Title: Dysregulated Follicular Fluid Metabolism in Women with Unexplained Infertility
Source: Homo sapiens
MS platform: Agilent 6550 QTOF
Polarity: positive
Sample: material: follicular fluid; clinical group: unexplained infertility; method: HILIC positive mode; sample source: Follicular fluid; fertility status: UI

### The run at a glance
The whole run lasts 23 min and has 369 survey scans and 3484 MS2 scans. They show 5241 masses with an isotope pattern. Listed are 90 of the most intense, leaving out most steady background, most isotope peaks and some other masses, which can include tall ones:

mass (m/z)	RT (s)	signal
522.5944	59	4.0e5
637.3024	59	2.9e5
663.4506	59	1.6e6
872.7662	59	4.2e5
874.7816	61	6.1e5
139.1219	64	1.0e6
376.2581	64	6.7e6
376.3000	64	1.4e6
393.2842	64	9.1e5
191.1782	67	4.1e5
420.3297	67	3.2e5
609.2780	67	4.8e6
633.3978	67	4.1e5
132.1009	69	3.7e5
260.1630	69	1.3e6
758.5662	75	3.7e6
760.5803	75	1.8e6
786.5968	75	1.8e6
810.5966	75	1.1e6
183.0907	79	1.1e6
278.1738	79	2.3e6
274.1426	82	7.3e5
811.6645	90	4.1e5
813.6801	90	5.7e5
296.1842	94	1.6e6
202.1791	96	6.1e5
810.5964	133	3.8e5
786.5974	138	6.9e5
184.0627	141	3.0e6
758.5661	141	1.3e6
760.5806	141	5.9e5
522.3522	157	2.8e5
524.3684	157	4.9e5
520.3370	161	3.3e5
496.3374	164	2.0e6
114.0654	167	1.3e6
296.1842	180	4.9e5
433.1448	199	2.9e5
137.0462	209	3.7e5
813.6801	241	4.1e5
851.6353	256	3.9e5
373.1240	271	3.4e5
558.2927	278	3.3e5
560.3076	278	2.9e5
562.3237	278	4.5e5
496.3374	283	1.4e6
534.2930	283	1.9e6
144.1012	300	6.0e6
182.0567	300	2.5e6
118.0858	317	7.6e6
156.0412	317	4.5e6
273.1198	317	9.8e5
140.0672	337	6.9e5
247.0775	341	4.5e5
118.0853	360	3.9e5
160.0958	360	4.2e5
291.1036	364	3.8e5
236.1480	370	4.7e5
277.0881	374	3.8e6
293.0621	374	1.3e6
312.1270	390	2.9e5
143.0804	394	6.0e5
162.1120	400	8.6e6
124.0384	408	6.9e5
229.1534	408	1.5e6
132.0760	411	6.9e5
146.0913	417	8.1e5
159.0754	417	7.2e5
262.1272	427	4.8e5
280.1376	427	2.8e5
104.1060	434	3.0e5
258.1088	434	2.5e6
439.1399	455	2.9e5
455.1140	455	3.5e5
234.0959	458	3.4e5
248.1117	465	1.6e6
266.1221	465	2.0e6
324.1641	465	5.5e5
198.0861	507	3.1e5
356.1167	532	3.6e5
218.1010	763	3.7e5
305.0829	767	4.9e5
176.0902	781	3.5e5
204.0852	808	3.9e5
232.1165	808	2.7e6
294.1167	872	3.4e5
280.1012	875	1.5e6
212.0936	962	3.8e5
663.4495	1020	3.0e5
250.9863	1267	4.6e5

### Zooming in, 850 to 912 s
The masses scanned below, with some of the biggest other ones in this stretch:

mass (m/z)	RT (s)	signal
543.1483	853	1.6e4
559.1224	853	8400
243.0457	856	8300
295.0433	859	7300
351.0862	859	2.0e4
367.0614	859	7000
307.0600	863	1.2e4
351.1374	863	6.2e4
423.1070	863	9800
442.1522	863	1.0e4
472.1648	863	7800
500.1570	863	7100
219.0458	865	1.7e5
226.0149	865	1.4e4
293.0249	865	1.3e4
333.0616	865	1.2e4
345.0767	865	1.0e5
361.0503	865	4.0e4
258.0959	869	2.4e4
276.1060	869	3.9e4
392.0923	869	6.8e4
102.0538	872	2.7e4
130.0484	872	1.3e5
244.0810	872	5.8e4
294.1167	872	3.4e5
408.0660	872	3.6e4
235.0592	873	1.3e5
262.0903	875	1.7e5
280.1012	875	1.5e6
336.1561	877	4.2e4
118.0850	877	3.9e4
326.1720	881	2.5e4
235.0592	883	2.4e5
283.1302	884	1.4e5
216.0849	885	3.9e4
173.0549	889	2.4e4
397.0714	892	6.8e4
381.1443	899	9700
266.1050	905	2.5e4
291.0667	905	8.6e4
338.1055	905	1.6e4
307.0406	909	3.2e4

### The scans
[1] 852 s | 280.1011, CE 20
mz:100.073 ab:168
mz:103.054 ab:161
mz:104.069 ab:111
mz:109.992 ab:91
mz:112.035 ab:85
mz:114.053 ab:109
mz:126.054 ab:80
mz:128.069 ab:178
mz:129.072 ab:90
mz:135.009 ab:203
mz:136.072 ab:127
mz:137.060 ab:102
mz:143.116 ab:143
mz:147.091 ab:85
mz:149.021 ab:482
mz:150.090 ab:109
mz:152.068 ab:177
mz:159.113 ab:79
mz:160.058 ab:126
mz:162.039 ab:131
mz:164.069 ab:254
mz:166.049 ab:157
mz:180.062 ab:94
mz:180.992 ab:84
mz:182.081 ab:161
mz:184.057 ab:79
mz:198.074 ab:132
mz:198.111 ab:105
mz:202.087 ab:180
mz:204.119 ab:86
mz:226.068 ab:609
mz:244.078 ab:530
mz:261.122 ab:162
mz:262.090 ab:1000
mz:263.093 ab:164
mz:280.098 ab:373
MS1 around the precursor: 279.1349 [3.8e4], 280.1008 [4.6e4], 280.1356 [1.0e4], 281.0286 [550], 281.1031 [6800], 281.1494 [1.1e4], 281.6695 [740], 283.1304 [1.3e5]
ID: Likely formula C10H17NO8 ([M+H]+, ion C10H18NO8+). A better scan would help confirm this.
Peak assignments: 103.054 C8H7+ | 104.069 C4H10NO2+ (C6H8O6 lost) | 114.053 C5H8NO2+ (C5H10O6 lost) | 126.054 C6H8NO2+ (C4H10O6 lost) | 128.069 C6H10NO2+ (C4H8O6 lost) | 149.021 C8H5O3+ | 150.090 C9H12NO+ | 160.058 C6H10NO4+ (C4H8O4 lost) | 164.069 C9H10NO2+ | 166.049 C8H8NO3+ | 198.074 C9H12NO4+ | 226.068 C10H12NO5+ (3 H2O lost) | 262.090 C10H16NO7+ (H2O lost) | 280.098 precursor

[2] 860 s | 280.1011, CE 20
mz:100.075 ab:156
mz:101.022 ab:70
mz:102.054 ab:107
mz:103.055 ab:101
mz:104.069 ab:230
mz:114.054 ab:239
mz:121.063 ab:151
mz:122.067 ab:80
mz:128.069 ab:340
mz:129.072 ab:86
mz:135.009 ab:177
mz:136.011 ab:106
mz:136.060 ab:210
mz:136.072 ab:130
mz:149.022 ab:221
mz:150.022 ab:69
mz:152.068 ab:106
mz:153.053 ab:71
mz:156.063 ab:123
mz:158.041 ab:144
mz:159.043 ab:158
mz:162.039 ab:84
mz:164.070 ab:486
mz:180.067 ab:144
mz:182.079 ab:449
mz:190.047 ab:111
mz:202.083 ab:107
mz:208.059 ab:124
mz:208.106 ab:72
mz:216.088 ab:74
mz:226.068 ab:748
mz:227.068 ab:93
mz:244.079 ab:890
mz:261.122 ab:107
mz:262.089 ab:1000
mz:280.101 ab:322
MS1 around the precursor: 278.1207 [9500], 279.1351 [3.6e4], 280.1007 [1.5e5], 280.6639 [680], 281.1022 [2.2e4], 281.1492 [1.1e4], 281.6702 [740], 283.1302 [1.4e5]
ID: Likely formula C10H17NO8 ([M+H]+, ion C10H18NO8+).
Peak assignments: 100.075 C5H10NO+ (C5H8O7 lost) | 101.022 C4H5O3+ (C6H13NO5 lost) | 102.054 C4H8NO2+ (C6H10O6 lost) | 104.069 C4H10NO2+ (C6H8O6 lost) | 114.054 C5H8NO2+ (C5H10O6 lost) | 121.063 C8H9O+ | 128.069 C6H10NO2+ (C4H8O6 lost) | 149.022 C8H5O3+ | 152.068 C8H10NO2+ | 153.053 C8H9O3+ | 164.070 C9H10NO2+ | 182.079 C9H12NO3+ | 190.047 C10H8NO3+ | 208.059 C10H10NO4+ | 226.068 C10H12NO5+ (3 H2O lost) | 244.079 C10H14NO6+ (2 H2O lost) | 262.089 C10H16NO7+ (H2O lost) | 280.101 precursor

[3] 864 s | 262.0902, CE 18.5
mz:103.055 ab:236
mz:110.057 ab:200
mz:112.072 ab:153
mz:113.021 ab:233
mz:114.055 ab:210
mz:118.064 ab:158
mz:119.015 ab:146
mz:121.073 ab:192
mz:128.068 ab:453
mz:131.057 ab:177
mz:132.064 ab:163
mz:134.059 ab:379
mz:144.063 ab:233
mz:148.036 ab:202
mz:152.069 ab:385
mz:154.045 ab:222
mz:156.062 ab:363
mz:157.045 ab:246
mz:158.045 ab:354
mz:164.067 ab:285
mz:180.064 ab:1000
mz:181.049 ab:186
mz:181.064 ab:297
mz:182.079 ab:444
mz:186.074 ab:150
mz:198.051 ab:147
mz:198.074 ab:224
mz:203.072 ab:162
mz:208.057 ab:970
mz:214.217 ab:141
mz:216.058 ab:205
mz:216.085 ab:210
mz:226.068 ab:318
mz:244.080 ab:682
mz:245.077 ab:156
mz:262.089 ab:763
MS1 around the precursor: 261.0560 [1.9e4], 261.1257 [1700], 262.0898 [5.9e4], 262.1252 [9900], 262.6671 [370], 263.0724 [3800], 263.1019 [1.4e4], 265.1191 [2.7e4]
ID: This mass peaks at the same time as that of scan 1, and together they fit one molecule, C10H17NO8, as [M+H]+ there and [M+H-H2O]+ here. So this ion is probably C10H16NO7+.
Peak assignments: 113.021 C5H5O3+ (C5H11NO4 lost) | 114.055 C5H8NO2+ (C5H8O5 lost) | 118.064 C8H8N+ | 128.068 C6H10NO2+ (C4H6O5 lost) | 132.064 C5H10NO3+ (C5H6O4 lost) | 134.059 C8H8NO+ | 144.063 C6H10NO3+ (C4H6O4 lost) | 152.069 C8H10NO2+ (C2H6O5 lost) | 180.064 C9H10NO3+ | 181.049 C9H9O4+ | 182.079 C9H12NO3+ (CH4O4 lost) | 186.074 C8H12NO4+ (C2H4O3 lost) | 198.074 C9H12NO4+ (CH2O2 + H2O lost) | 208.057 C10H10NO4+ (3 H2O lost) | 216.085 C9H14NO5+ (CH2O2 lost) | 226.068 C10H12NO5+ (2 H2O lost) | 244.080 C10H14NO6+ (H2O lost) | 262.089 precursor

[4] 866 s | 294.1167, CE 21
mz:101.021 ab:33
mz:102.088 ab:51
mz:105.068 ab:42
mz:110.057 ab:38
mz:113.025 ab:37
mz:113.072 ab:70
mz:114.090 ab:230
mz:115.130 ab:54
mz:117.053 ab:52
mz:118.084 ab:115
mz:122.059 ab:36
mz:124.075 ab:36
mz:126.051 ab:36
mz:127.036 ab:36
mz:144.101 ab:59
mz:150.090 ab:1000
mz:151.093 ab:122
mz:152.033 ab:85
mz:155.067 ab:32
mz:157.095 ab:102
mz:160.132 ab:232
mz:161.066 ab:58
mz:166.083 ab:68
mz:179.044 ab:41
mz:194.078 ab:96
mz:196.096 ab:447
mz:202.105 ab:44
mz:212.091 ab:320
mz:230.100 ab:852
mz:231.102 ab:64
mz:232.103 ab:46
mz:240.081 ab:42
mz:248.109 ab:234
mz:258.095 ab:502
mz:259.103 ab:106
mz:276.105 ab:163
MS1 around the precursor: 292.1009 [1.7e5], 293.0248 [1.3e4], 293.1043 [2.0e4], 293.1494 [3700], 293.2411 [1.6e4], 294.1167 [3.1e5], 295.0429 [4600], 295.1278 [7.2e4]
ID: Likely formula C11H19NO8 ([M+H]+, ion C11H20NO8+). Class: Carboxylic acids and derivatives.
Peak assignments: 105.068 C8H9+ | 114.090 C6H12NO+ (C5H8O7 lost) | 117.053 C5H9O3+ (C6H11NO5 lost) | 118.084 C5H12NO2+ (C6H8O6 lost) | 144.101 C7H14NO2+ (C4H6O6 lost) | 150.090 C9H12NO+ | 152.033 C7H6NO3+ | 160.132 C8H18NO2+ (C3H2O6 lost) | 196.096 C10H14NO3+ | 202.105 C9H16NO4+ (C2H4O4 lost) | 230.100 C10H16NO5+ (CH2O2 + H2O lost) | 248.109 C10H18NO6+ (CH2O2 lost) | 258.095 C11H16NO6+ (2 H2O lost) | 259.103 C11H17NO6+• | 276.105 C11H18NO7+ (H2O lost)
Candidates for C11H19NO8 [M+H]+, with the chance of each: CC(C)C(NC(=O)C1OC(O)C(O)C(O)C1O)C(=O)O (in silico) (0.17) | CC(C)C(NC(=O)C(O)C(O)C(O)C(O)C=O)C(=O)O (in silico) (0.03) | none of these (0.80)

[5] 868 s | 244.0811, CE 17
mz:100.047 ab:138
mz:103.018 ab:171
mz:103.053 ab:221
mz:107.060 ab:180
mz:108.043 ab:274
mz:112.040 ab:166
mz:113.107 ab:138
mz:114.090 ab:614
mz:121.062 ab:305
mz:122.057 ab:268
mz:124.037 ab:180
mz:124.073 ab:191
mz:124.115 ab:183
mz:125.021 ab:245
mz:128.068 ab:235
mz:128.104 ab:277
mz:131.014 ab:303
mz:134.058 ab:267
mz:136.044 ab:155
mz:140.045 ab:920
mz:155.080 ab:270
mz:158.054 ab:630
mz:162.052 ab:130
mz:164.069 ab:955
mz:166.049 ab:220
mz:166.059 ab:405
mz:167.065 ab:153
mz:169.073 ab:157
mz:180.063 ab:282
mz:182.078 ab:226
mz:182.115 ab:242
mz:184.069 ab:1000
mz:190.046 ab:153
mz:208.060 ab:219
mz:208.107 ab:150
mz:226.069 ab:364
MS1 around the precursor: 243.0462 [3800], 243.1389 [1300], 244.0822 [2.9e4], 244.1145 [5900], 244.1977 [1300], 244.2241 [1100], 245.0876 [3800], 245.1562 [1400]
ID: Losses from the precursor: H2O to 226.069, 2 H2O to 208.060, C5H8O4 to 112.040. Low-mass fragments fit 114.090 C6H12NO+, 108.043 C6H6NO+, 107.060 C6H7N2+. No confident formula. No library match.

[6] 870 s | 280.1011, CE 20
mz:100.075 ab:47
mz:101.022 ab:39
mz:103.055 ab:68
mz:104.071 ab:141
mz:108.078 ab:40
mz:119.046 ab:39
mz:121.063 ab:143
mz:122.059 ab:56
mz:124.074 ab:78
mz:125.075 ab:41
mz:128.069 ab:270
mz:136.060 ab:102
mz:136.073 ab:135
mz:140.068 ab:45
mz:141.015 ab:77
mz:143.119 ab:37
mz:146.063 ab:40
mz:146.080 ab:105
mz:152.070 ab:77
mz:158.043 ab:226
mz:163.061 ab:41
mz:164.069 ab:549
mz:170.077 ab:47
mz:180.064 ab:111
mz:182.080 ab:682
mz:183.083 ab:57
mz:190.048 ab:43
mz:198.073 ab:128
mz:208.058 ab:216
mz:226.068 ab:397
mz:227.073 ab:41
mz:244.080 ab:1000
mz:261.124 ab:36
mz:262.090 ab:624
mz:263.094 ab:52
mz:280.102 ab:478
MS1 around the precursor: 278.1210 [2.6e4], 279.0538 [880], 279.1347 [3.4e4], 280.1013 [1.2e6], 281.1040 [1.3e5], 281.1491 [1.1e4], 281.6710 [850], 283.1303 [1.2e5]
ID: Likely formula C10H17NO8 ([M+H]+, ion C10H18NO8+).
Peak assignments: 100.075 C5H10NO+ (C5H8O7 lost) | 121.063 C8H9O+ | 122.059 C7H8NO+ | 124.074 C7H10NO+ (C3H8O7 lost) | 128.069 C6H10NO2+ (C4H8O6 lost) | 146.080 C6H12NO3+ (C4H6O5 lost) | 152.070 C8H10NO2+ | 158.043 C6H8NO4+ (C4H10O4 lost) | 164.069 C9H10NO2+ | 180.064 C9H10NO3+ | 182.080 C9H12NO3+ | 190.048 C10H8NO3+ | 198.073 C9H12NO4+ | 208.058 C10H10NO4+ | 226.068 C10H12NO5+ (3 H2O lost) | 244.080 C10H14NO6+ (2 H2O lost) | 262.090 C10H16NO7+ (H2O lost) | 280.102 precursor

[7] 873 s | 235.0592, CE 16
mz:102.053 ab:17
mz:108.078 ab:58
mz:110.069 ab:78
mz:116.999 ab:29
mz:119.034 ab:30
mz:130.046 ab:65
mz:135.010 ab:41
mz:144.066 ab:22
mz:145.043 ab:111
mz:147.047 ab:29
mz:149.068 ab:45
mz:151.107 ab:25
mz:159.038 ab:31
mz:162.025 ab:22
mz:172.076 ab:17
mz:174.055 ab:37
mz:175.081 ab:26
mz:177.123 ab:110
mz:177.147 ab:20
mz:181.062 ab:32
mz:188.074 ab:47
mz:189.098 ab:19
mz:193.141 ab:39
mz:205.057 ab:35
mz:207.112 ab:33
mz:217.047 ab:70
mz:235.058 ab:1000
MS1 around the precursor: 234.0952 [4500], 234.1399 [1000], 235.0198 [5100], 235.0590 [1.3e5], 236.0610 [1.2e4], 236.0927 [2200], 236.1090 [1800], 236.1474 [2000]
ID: Losses from the precursor: H2O to 217.047. Low-mass fragments fit 119.034 C5H3N4+. No confident formula. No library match.

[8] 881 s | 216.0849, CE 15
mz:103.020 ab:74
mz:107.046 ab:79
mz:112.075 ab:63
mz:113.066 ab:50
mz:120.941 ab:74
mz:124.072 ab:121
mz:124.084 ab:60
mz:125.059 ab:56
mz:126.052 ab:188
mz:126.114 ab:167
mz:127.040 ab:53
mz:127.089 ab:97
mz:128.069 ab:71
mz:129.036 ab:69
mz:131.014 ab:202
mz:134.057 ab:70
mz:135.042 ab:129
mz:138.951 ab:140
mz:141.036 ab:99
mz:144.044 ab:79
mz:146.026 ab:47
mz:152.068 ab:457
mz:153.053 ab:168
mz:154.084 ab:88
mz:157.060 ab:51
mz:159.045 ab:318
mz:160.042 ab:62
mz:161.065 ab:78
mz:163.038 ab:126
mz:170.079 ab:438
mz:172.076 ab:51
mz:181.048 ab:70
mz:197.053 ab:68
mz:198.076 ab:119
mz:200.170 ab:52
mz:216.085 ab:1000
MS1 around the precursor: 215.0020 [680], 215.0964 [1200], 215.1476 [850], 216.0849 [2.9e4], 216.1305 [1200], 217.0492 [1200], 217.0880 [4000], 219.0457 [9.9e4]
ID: Ion formula probably C9H14NO5+. This spectrum alone may not be enough to confirm it.

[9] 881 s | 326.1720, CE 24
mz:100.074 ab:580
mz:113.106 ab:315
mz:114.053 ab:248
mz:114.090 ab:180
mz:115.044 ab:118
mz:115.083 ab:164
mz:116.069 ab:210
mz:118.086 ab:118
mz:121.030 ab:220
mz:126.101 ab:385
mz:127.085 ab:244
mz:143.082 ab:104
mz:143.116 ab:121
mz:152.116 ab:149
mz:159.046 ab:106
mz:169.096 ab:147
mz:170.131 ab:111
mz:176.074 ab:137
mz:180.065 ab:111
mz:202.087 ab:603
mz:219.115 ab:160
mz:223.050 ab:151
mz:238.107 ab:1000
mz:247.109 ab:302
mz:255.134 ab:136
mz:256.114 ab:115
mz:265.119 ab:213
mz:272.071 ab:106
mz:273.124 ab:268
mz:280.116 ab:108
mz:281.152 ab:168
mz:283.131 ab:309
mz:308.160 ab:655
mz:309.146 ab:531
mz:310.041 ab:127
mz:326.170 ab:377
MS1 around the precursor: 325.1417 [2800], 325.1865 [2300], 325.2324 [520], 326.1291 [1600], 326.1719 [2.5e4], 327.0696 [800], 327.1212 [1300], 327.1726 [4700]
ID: Losses from the precursor: NH3 to 309.146, H2O to 308.160. Low-mass fragments fit 126.101 C6H12N3+, 114.090 C6H12NO+, 113.106 C6H13N2+, 100.074 C5H10NO+. No confident formula. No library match.

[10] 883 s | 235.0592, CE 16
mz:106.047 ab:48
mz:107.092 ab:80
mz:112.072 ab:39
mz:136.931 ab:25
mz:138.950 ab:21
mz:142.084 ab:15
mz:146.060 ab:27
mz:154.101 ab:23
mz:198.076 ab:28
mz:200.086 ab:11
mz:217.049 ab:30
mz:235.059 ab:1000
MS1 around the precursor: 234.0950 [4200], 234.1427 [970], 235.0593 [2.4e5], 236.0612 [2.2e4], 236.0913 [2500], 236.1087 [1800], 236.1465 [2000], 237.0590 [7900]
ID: Losses from the precursor: H2O to 217.049. No confident formula. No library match.

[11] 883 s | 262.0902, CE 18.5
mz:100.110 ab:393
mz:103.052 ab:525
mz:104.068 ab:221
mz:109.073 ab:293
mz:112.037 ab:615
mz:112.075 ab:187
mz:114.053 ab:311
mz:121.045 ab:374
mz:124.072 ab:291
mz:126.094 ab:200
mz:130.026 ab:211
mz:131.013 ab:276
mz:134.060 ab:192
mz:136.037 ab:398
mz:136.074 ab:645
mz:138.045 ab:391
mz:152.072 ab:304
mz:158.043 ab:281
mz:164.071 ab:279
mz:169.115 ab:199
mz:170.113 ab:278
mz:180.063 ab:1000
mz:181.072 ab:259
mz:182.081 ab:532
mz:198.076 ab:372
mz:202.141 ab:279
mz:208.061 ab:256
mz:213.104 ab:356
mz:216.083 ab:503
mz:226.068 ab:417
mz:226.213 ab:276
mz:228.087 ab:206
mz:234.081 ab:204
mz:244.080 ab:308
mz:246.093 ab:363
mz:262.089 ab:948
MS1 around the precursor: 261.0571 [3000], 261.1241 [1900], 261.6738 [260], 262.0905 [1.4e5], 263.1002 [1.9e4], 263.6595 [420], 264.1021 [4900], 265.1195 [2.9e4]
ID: This mass peaks at the same time as that of scan 1, and together they fit one molecule, C10H17NO8, as [M+H]+ there and [M+H-H2O]+ here. That would make the ion C10H16NO7+.

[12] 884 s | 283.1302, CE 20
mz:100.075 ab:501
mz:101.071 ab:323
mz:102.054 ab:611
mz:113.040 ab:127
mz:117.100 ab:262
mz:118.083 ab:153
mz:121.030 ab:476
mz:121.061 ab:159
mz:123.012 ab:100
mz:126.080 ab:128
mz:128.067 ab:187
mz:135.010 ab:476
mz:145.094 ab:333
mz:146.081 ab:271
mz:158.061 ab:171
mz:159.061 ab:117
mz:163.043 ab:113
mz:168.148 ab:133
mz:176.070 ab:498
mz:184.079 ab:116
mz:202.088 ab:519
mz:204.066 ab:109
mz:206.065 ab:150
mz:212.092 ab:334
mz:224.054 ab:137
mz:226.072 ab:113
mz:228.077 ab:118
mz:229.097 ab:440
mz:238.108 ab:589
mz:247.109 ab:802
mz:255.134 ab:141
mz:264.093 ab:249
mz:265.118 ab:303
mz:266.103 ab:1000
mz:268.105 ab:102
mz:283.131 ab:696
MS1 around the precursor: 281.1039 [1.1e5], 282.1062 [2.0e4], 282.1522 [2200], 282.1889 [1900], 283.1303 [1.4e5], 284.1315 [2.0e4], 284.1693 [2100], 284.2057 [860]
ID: Likely formula C10H22N2O5S ([M+H]+, ion C10H23N2O5S+).
Peak assignments: 100.075 C5H10NO+ (C5H13NO4S lost) | 101.071 C4H9N2O+ (C6H14O4S lost) | 102.054 C4H8NO2+ (C6H15NO3S lost) | 113.040 C6H9S+ | 121.030 C4H9O2S+ (C6H14N2O3 lost) | 123.012 C6H5NS+• | 135.010 C4H7O3S+ (C6H16N2O2 lost) | 146.081 C6H12NO3+ (C4H11NO2S lost) | 158.061 C7H12NOS+ | 163.043 C9H9NS+• | 202.088 C9H16NO2S+ | 204.066 C8H14NO3S+ | 212.092 C7H18NO4S+ (C3H5NO lost) | 226.072 C7H16NO5S+ (C3H7N lost) | 238.108 C9H20NO4S+ (CH3NO lost) | 247.109 C10H19N2O3S+ (2 H2O lost) | 255.134 C9H23N2O4S+ (CO lost) | 266.103 C10H20NO5S+ (NH3 lost) | 283.131 precursor

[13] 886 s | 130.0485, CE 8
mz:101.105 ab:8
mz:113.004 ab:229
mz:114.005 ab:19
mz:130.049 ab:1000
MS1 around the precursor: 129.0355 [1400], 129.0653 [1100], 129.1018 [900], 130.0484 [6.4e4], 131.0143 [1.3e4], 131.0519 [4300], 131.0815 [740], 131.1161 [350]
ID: Ion formula probably C5H8NO3+. A better scan would help confirm this.

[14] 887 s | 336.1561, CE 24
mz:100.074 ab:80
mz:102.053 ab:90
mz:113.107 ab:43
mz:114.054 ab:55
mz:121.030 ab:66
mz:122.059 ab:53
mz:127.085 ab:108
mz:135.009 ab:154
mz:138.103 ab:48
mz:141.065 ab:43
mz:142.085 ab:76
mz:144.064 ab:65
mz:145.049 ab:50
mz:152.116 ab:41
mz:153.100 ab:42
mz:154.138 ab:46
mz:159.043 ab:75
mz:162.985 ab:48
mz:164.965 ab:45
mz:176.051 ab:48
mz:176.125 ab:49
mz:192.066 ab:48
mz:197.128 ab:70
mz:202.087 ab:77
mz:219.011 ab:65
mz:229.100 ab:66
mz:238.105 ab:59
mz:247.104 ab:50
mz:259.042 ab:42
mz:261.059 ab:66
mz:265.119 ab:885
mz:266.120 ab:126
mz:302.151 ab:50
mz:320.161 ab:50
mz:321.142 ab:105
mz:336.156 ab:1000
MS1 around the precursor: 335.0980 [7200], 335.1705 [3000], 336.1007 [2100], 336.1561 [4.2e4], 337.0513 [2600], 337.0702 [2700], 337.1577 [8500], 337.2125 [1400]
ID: Low-mass fragments fit 145.049 C7H5N4+, 144.064 C6H10NO3+, 142.085 C7H12NO2+, 127.085 C6H11N2O+, 122.059 C7H8NO+, 114.054 C5H8NO2+, 100.074 C5H10NO+. No confident formula. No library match.

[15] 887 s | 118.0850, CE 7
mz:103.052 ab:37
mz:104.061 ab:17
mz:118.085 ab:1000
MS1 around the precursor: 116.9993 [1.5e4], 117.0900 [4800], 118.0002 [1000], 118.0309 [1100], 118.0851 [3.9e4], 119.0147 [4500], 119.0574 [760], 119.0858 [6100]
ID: Ion formula probably C5H12NO2+. A better scan would help confirm this.

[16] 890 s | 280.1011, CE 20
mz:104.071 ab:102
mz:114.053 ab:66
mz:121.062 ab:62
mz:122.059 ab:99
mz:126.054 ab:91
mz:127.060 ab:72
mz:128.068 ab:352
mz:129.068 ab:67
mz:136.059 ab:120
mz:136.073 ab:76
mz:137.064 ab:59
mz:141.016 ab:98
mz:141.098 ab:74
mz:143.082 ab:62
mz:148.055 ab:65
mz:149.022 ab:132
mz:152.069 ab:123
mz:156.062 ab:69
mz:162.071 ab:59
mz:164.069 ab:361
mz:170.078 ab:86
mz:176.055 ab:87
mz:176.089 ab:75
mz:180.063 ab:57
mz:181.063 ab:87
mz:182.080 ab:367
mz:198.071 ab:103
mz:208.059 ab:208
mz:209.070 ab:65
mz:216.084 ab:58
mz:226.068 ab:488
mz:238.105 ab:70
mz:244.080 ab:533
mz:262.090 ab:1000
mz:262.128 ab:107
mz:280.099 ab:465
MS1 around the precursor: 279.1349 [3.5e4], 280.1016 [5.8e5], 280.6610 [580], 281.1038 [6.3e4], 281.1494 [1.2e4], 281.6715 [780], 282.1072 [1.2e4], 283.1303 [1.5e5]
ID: Likely formula C10H17NO8 ([M+H]+, ion C10H18NO8+).
Peak assignments: 114.053 C5H8NO2+ (C5H10O6 lost) | 122.059 C7H8NO+ | 126.054 C6H8NO2+ (C4H10O6 lost) | 128.068 C6H10NO2+ (C4H8O6 lost) | 136.059 C4H10NO4+ (C6H8O4 lost) | 141.016 C6H5O4+ | 149.022 C8H5O3+ | 152.069 C8H10NO2+ | 164.069 C9H10NO2+ | 170.078 C8H12NO3+ (C2H6O5 lost) | 176.089 C7H14NO4+ (C3H4O4 lost) | 180.063 C9H10NO3+ | 182.080 C9H12NO3+ | 208.059 C10H10NO4+ | 216.084 C9H14NO5+ (CH2O2 + H2O lost) | 226.068 C10H12NO5+ (3 H2O lost) | 244.080 C10H14NO6+ (2 H2O lost) | 262.090 C10H16NO7+ (H2O lost) | 280.099 precursor

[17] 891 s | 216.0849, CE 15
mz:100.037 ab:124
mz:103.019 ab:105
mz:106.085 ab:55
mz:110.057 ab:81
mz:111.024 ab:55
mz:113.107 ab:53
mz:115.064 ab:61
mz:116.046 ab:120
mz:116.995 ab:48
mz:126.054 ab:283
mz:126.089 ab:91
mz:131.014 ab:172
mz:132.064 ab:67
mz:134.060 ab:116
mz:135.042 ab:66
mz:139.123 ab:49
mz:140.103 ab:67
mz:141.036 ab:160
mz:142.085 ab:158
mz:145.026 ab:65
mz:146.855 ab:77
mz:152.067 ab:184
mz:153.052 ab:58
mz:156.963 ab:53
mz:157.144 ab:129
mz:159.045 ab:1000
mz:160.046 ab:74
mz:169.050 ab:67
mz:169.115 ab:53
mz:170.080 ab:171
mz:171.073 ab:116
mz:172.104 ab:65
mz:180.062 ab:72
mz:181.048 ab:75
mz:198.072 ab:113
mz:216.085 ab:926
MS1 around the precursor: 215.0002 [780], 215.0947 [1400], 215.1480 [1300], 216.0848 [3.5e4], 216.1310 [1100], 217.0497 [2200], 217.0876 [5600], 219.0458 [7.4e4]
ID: Losses from the precursor: CH2O2 to 170.080, C2H2O3 to 142.085. Low-mass fragments fit 170.080 C8H12NO3+, 142.085 C7H12NO2+, 126.054 C6H8NO2+, 106.085 C4H12NO2+. No confident formula. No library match.

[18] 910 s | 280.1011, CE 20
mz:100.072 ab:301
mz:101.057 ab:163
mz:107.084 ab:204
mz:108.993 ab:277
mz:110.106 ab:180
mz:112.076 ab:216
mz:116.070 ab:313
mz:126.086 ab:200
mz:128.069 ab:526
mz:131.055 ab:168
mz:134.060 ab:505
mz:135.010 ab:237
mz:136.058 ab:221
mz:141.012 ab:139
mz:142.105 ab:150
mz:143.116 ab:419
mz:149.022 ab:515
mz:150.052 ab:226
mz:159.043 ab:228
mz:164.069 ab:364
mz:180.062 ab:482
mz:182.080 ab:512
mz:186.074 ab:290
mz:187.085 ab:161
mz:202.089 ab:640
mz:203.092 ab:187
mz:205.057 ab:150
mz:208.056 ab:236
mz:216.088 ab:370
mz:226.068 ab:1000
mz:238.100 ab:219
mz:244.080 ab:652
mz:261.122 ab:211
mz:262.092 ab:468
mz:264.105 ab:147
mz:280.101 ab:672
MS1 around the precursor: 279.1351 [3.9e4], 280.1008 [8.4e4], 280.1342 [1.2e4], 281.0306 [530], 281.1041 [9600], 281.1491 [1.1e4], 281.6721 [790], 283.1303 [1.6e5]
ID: The ion is C10H18NO8+. A better scan would help confirm this.

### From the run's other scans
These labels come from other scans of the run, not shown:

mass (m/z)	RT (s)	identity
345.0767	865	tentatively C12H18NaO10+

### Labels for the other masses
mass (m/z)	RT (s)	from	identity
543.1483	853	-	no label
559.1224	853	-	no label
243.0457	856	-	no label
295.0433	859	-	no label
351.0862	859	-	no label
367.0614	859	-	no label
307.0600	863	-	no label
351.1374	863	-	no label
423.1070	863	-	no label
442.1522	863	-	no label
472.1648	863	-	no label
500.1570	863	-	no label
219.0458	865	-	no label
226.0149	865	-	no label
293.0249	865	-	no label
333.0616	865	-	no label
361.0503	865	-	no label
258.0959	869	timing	probably [M+H-2H2O]+ of the molecule that gives 294.1167 (C11H19NO8)
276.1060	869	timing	probably [M+H-H2O]+ of the molecule that gives 294.1167 (C11H19NO8)
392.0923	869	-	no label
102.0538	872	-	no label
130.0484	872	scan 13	tentatively C5H8NO3+
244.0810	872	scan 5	no label
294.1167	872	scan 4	probably C11H19NO8 [M+H]+
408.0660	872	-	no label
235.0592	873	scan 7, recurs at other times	no label (perhaps background, or a peak's tail)
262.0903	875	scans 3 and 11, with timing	probably [M+H-H2O]+ of the molecule that gives 280.1012 (C10H17NO8)
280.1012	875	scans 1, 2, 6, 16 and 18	probably C10H17NO8 [M+H]+
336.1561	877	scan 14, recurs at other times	no label (perhaps background, or a peak's tail)
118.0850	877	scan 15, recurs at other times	tentatively C5H12NO2+ (perhaps background, or a peak's tail)
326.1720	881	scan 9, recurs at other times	no label (perhaps background, or a peak's tail)
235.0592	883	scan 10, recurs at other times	no label (perhaps background, or a peak's tail)
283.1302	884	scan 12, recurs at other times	probably C10H22N2O5S [M+H]+ (perhaps background, or a peak's tail)
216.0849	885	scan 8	tentatively C9H14NO5+
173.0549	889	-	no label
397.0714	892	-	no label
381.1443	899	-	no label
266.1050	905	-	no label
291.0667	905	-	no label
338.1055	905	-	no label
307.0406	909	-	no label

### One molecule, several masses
- At 872 s, 3 masses probably come from one molecule, C11H19NO8: 294.1167 [M+H]+, 276.1060 [M+H-H2O]+ and 258.0959 [M+H-2H2O]+.
- At 875 s, 2 masses probably come from one molecule, C10H17NO8: 280.1012 [M+H]+ and 262.0903 [M+H-H2O]+.